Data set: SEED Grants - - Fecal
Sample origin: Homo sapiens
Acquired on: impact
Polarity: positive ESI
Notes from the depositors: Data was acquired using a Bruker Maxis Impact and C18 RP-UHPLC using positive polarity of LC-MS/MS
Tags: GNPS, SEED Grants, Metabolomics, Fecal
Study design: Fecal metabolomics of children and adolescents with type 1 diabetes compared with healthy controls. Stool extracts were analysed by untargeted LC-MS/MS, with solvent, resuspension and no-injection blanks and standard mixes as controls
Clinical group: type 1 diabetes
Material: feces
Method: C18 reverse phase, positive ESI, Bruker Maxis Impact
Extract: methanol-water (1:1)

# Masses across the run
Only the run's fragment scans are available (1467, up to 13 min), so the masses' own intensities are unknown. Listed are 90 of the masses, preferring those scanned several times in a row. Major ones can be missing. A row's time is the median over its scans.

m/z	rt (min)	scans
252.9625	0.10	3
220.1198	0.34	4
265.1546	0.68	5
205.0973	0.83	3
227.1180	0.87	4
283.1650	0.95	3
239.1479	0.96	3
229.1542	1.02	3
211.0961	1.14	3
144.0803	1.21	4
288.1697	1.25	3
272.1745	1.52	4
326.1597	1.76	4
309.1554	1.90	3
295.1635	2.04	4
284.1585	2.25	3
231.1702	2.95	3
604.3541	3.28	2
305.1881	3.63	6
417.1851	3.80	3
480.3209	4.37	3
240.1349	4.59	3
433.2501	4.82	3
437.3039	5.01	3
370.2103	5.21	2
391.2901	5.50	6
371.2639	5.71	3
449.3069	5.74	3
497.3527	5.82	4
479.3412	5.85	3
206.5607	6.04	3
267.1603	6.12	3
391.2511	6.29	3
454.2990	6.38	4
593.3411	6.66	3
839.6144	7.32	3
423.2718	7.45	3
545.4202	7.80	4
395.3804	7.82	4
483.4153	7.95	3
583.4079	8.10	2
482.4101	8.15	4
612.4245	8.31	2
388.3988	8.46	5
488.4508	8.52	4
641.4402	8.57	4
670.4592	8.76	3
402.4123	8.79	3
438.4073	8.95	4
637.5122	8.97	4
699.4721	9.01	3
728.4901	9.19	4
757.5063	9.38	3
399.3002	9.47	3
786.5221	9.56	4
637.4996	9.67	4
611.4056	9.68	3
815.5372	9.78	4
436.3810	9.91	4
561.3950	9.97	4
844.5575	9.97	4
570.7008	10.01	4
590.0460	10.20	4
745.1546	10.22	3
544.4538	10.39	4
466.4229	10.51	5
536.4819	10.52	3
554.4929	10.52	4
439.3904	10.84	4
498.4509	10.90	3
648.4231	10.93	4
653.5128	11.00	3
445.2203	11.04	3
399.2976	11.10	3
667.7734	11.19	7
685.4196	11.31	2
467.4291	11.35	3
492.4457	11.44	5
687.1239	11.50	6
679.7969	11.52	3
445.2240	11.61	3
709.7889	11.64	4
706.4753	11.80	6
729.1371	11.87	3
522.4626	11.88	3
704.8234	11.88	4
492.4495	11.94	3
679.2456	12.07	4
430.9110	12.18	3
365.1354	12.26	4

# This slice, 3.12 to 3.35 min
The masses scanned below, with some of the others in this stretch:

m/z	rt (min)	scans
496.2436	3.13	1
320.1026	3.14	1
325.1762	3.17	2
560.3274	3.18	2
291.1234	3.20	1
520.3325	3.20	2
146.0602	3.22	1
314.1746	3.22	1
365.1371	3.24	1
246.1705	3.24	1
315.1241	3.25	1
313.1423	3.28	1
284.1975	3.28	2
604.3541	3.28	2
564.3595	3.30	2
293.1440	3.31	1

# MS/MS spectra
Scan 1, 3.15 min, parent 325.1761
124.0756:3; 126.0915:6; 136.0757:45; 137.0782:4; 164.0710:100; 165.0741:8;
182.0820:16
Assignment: Best ion formula, uncertain: C16H25N2O5+. This spectrum alone may not be enough to confirm it. Estimated probability 0.72.
Annotated peaks: 126.0915: C7H12NO+; 136.0757: C8H10NO+; 164.0710: C9H10NO2+; 182.0820: C9H12NO3+

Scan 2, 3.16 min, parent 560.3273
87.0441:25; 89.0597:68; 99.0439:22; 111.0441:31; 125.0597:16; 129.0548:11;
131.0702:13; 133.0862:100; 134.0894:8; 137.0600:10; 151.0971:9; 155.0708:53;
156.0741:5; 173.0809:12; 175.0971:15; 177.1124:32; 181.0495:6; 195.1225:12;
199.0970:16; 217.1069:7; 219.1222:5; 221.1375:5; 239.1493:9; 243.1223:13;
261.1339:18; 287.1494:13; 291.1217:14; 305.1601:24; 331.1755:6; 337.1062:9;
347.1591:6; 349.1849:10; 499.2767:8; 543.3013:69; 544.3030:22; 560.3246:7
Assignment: Likely formula C24H46O13 ([M+NH4]+, ion C24H50NO13+). Estimated probability 0.97.
Annotated peaks: 87.0441: C4H7O2+; 89.0597: C4H9O2+; 99.0439: C5H7O2+; 111.0441: C6H7O2+; 125.0597: C7H9O2+; 129.0548: C6H9O3+; 131.0702: C6H11O3+; 133.0862: C6H13O3+; 137.0600: C8H9O2+; 151.0971: C6H15O4+; 155.0708: C8H11O3+; 173.0809: C8H13O4+; 175.0971: C8H15O4+; 177.1124: C8H17O4+; 181.0495: C9H9O4+; 195.1225: C8H19O5+; 199.0970: C10H15O4+; 217.1069: C10H17O5+; 219.1222: C10H19O5+; 221.1375: C10H21O5+; 239.1493: C10H23O6+; 243.1223: C12H19O5+; 261.1339: C12H21O6+; 287.1494: C14H23O6+; 291.1217: C16H19O5+; 305.1601: C14H25O7+; 499.2767: C22H43O12+ loss of C2H7NO; 543.3013: C24H47O13+ loss of NH3; 560.3246: C24H50NO13+ (precursor)

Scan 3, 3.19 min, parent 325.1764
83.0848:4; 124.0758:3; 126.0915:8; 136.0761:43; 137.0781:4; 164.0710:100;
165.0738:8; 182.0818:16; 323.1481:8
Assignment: Best ion formula, uncertain: C16H25N2O5+. This spectrum alone may not be enough to confirm it. Estimated probability 0.72.
Annotated peaks: 126.0915: C7H12NO+; 136.0761: C8H10NO+; 164.0710: C9H10NO2+; 182.0818: C9H12NO3+

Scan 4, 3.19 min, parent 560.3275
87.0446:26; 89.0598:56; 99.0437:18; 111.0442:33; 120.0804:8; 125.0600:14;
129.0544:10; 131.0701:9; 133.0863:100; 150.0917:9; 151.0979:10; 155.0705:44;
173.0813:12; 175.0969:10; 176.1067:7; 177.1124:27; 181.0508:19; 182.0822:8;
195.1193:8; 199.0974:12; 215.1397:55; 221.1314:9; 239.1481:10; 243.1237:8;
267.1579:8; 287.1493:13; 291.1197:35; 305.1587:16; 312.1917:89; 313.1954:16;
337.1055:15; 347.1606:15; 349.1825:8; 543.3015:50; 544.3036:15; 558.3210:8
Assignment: Best ion formula, uncertain: C24H50NO13+. Estimated probability 0.80.
Annotated peaks: 87.0446: C4H7O2+; 89.0598: C4H9O2+; 99.0437: C5H7O2+; 111.0442: C6H7O2+; 120.0804: C8H10N+; 125.0600: C7H9O2+; 129.0544: C6H9O3+; 131.0701: C6H11O3+; 133.0863: C6H13O3+; 150.0917: C9H12NO+; 151.0979: C6H15O4+; 155.0705: C8H11O3+; 173.0813: C8H13O4+; 175.0969: C8H15O4+; 176.1067: C11H14NO+; 177.1124: C8H17O4+; 181.0508: C9H9O4+; 182.0822: C9H12NO3+; 199.0974: C10H15O4+; 221.1314: C17H17+; 239.1481: C10H23O6+; 243.1237: C12H19O5+; 267.1579: C15H23O4+; 287.1493: C14H23O6+; 305.1587: C14H25O7+; 543.3015: C24H47O13+ loss of NH3

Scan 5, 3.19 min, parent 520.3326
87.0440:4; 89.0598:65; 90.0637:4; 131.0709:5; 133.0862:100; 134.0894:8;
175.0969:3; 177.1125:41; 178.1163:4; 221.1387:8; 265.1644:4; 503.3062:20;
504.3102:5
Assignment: C22H46O12, seen as [M+NH4]+. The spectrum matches undecaethylene glycol, C(COCCOCCOCCOCCO)OCCOCCOCCOCCOCCOCCO (MSI level 2). Belongs to Organic oxygen compounds > Organooxygen compounds.
Annotated peaks: 87.0440: C4H7O2+; 89.0598: C4H9O2+ (piece *CCOCCO); 131.0709: C6H11O3+; 133.0862: C6H13O3+ (piece *CCOCCOCCO); 175.0969: C8H15O4+; 177.1125: C8H17O4+ (piece *CCOCCOCCOCCO); 221.1387: C10H21O5+ (piece *CCOCCOCCOCCOCCO); 503.3062: C22H47O12+ loss of NH3

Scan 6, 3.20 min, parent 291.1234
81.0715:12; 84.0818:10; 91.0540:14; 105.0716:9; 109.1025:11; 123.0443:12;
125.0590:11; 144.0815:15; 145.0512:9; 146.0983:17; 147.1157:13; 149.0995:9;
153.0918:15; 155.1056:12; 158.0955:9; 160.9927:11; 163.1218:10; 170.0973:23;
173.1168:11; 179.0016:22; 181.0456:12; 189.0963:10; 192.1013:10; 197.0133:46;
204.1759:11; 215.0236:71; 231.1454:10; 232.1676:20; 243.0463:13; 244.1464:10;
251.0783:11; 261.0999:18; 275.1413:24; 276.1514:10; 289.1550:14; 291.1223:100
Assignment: Small ions: 109.1025 C8H13+, 84.0818 C5H10N+, 81.0715 C6H9+. No confident formula. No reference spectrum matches.

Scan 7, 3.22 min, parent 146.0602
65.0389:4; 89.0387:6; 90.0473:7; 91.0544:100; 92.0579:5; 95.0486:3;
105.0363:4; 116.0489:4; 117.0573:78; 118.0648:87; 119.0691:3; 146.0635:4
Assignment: Composition C9H8NO+; not identified further. Estimated probability 1.00.
Annotated peaks: 89.0387: C7H5+ loss of C2H3NO; 91.0544: C7H7+ loss of C2HNO; 116.0489: C8H6N+ loss of CH2O; 118.0648: C8H8N+ loss of CO

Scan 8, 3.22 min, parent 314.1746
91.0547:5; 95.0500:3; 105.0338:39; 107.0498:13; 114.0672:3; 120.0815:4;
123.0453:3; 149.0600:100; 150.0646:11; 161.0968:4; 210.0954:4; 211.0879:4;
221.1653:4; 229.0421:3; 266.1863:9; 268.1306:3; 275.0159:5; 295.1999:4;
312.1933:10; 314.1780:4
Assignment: Composition C19H24NO3+; not identified further. Estimated probability 0.96.
Annotated peaks: 91.0547: C7H7+; 105.0338: C7H5O+; 107.0498: C7H7O+; 120.0815: C8H10N+; 149.0600: C9H9O2+; 314.1780: C19H24NO3+ (precursor)

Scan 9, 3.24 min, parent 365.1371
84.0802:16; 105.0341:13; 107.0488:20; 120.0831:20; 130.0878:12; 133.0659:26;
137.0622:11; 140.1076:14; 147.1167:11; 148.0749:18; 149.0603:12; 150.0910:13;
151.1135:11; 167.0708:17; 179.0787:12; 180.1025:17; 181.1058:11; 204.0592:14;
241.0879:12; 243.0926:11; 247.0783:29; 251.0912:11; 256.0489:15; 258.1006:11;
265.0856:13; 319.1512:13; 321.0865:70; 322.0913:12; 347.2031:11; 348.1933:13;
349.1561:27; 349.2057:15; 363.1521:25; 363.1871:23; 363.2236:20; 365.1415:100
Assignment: Small ions: 130.0878 C6H12NO2+, 84.0802 C5H10N+. Commonly read as 84.0802 (lysine or pipecolate immonium), though other structures fit. No confident formula. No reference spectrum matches.

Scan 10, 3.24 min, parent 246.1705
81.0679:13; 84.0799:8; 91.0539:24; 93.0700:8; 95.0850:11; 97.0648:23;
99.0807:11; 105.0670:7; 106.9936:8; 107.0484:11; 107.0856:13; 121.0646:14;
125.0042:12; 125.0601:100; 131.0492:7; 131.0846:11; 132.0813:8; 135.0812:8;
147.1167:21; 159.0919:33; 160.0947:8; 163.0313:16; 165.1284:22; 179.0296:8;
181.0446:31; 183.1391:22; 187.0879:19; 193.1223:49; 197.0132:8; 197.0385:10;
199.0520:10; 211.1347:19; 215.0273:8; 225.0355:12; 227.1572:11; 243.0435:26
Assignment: Likely formula C12H20O4 ([M+NH4]+, ion C12H24NO4+). Estimated probability 0.95.
Annotated peaks: 91.0539: C7H7+; 93.0700: C7H9+; 95.0850: C7H11+; 97.0648: C6H9O+; 99.0807: C6H11O+; 107.0484: C7H7O+; 107.0856: C8H11+; 121.0646: C8H9O+; 125.0601: C7H9O2+; 131.0492: C9H7O+; 131.0846: C10H11+; 135.0812: C9H11O+; 147.1167: C11H15+; 165.1284: C11H17O+; 183.1391: C11H19O2+ loss of CH5NO2; 193.1223: C12H17O2+ loss of 2 H2O + NH3; 211.1347: C12H19O3+ loss of H2O + NH3

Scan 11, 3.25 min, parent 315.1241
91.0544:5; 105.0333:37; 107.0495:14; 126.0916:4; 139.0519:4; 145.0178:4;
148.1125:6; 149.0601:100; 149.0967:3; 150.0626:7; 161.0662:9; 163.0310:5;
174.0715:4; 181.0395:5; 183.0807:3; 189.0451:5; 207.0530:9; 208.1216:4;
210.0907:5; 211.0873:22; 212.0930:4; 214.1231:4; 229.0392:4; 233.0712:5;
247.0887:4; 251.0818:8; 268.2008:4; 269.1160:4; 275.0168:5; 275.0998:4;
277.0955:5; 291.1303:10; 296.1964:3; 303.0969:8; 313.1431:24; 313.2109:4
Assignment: Best ion formula, uncertain: C18H19O5+. Estimated probability 0.55.
Ranked candidates for C18H18O5 [M+H]+: Diethylene glycol dibenzoate, O=C(OCCOCCOC(=O)c1ccccc1)c1ccccc1: 0.23; not listed: 0.77
Annotated peaks: 91.0544: C7H7+; 105.0333: C7H5O+; 107.0495: C7H7O+; 149.0601: C9H9O2+; 269.1160: C17H17O3+ loss of CH2O2

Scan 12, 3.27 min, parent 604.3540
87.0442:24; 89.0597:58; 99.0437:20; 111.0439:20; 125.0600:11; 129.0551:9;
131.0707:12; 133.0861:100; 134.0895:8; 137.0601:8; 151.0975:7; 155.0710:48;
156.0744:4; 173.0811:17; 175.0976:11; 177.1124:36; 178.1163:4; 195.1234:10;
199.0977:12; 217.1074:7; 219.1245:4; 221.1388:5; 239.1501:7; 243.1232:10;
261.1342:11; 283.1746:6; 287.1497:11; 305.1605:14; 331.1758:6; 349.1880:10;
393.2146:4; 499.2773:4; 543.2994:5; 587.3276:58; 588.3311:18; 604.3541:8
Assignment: Likely formula C26H50O14 ([M+NH4]+, ion C26H54NO14+). Estimated probability 0.95.
Annotated peaks: 87.0442: C4H7O2+; 89.0597: C4H9O2+; 99.0437: C5H7O2+; 111.0439: C6H7O2+; 125.0600: C7H9O2+; 129.0551: C6H9O3+; 131.0707: C6H11O3+; 133.0861: C6H13O3+; 137.0601: C8H9O2+; 151.0975: C6H15O4+; 155.0710: C8H11O3+; 173.0811: C8H13O4+; 175.0976: C8H15O4+; 177.1124: C8H17O4+; 195.1234: C8H19O5+; 199.0977: C10H15O4+; 217.1074: C10H17O5+; 221.1388: C10H21O5+; 239.1501: C10H23O6+; 243.1232: C12H19O5+; 261.1342: C12H21O6+; 283.1746: C12H27O7+; 287.1497: C14H23O6+; 305.1605: C14H25O7+; 331.1758: C16H27O7+; 499.2773: C22H43O12+; 543.2994: C24H47O13+ loss of C2H7NO; 587.3276: C26H51O14+ loss of NH3; 604.3541: C26H54NO14+ (precursor)

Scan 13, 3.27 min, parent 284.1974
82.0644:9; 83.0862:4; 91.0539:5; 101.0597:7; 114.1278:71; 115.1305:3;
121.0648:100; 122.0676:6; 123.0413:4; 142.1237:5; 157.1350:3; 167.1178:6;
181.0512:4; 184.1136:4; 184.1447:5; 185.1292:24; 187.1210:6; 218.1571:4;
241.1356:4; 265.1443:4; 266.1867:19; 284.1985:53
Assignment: Likely formula C14H25N3O3 ([M+H]+, ion C14H26N3O3+). A better scan would help confirm this. Estimated probability 0.77.
Annotated peaks: 82.0644: C5H8N+; 83.0862: C6H11+; 91.0539: C7H7+; 101.0597: C5H9O2+; 114.1278: C7H16N+; 121.0648: C8H9O+; 142.1237: C8H16NO+; 167.1178: C9H15N2O+; 184.1136: C13H14N+; 184.1447: C9H18N3O+; 185.1292: C9H17N2O2+ loss of C5H9NO; 187.1210: C12H15N2+; 266.1867: C14H24N3O2+ loss of H2O; 284.1985: C14H26N3O3+ (precursor)

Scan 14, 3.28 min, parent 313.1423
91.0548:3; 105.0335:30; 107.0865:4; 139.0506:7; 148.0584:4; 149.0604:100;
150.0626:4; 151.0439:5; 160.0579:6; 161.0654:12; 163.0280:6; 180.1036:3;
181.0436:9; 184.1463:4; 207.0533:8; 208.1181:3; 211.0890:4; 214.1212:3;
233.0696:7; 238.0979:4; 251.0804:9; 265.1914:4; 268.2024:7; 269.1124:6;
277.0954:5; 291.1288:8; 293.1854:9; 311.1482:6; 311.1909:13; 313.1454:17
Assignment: Composition C19H21O4+; not identified further. A better scan would help confirm this. Estimated probability 0.91.
Annotated peaks: 105.0335: C7H5O+; 149.0604: C9H9O2+; 313.1454: C19H21O4+ (precursor)

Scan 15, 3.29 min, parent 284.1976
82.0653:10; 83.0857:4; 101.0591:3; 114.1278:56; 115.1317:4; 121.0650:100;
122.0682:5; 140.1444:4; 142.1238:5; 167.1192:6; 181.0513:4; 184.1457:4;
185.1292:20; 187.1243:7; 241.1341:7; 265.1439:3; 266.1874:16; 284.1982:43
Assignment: Likely formula C14H25N3O3 ([M+H]+, ion C14H26N3O3+). A better scan would help confirm this. Estimated probability 0.83.
Annotated peaks: 82.0653: C5H8N+; 83.0857: C6H11+; 114.1278: C7H16N+; 121.0650: C8H9O+; 142.1238: C8H16NO+; 167.1192: C9H15N2O+; 185.1292: C9H17N2O2+ loss of C5H9NO; 187.1243: C12H15N2+; 266.1874: C14H24N3O2+ loss of H2O; 284.1982: C14H26N3O3+ (precursor)

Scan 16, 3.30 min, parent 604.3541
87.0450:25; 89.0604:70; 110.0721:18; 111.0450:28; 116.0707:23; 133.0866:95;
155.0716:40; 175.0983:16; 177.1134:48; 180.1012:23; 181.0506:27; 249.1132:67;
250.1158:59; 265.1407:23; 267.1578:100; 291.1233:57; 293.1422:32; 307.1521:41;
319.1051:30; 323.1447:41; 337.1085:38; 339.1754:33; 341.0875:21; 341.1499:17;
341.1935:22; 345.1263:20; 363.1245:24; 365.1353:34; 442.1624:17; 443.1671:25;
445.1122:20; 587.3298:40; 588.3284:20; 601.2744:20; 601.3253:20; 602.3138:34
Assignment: Composition C26H54NO14+; not identified further. A better scan would help confirm this. Estimated probability 0.95.
Annotated peaks: 87.0450: C4H7O2+; 89.0604: C4H9O2+; 111.0450: C6H7O2+; 133.0866: C6H13O3+; 155.0716: C8H11O3+; 177.1134: C8H17O4+; 180.1012: C10H14NO2+; 181.0506: C9H9O4+; 249.1132: C14H17O4+; 265.1407: C15H21O4+; 267.1578: C15H23O4+; 291.1233: C16H19O5+; 307.1521: C17H23O5+; 323.1447: C24H19O+; 587.3298: C26H51O14+ loss of NH3; 588.3284: C25H50NO14+ loss of CH4

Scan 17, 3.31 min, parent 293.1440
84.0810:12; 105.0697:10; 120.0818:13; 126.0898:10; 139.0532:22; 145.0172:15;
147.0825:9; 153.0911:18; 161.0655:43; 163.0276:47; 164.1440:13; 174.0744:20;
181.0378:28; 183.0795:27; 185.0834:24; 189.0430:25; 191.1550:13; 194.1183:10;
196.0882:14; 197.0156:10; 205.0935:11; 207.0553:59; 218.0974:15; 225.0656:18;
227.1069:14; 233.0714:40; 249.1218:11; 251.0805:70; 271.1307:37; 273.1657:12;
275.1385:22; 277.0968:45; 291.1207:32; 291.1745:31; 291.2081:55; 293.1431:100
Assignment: Small ions: 164.1440 C11H18N+, 84.0810 C5H10N+. Commonly read as 84.0810 (lysine or pipecolate immonium), though other structures fit. No confident formula. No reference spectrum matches.

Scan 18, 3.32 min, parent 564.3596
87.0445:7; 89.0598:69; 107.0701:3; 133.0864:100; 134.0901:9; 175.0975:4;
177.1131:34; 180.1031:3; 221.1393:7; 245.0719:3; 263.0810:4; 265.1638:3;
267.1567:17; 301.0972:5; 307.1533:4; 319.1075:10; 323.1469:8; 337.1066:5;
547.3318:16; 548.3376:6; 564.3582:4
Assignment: Level 3: C24H50O13 | [M+NH4]+ | dodecaethylene glycol or isomer | OCCOCCOCCOCCOCCOCCOCCOCCOCCOCCOCCOCCO. Belongs to Organic oxygen compounds / Organooxygen compounds.
Annotated peaks: 87.0445: C4H7O2+; 89.0598: C4H9O2+; 133.0864: C6H13O3+; 175.0975: C8H15O4+; 177.1131: C8H17O4+; 221.1393: C10H21O5+; 265.1638: C12H25O6+; 547.3318: C24H51O13+ loss of NH3; 564.3582: C24H54NO13+ (precursor)

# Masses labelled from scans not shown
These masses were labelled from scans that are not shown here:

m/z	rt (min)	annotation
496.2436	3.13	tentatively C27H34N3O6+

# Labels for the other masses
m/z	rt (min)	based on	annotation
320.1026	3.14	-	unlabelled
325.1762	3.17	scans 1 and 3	tentatively C16H25N2O5+
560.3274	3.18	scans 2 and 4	probably C24H46O13 [M+NH4]+, in a PEG-type series, so probably a contaminant
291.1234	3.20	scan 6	unlabelled
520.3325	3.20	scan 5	putatively undecaethylene glycol, C22H46O12 [M+NH4]+, usually a lab contaminant
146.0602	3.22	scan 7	C9H8NO+
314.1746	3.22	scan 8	C19H24NO3+
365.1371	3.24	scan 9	unlabelled
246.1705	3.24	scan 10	probably C12H20O4 [M+NH4]+
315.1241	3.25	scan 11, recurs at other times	tentatively C18H19O5+ (perhaps background, or a peak's tail)
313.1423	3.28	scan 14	probably C19H21O4+
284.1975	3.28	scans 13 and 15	probably C14H25N3O3 [M+H]+
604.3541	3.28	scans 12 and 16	probably C26H50O14 [M+NH4]+, in a PEG-type series, so probably a contaminant
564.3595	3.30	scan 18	tentatively dodecaethylene glycol or an isomer, C24H50O13 [M+NH4]+, usually a lab contaminant
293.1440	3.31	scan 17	unlabelled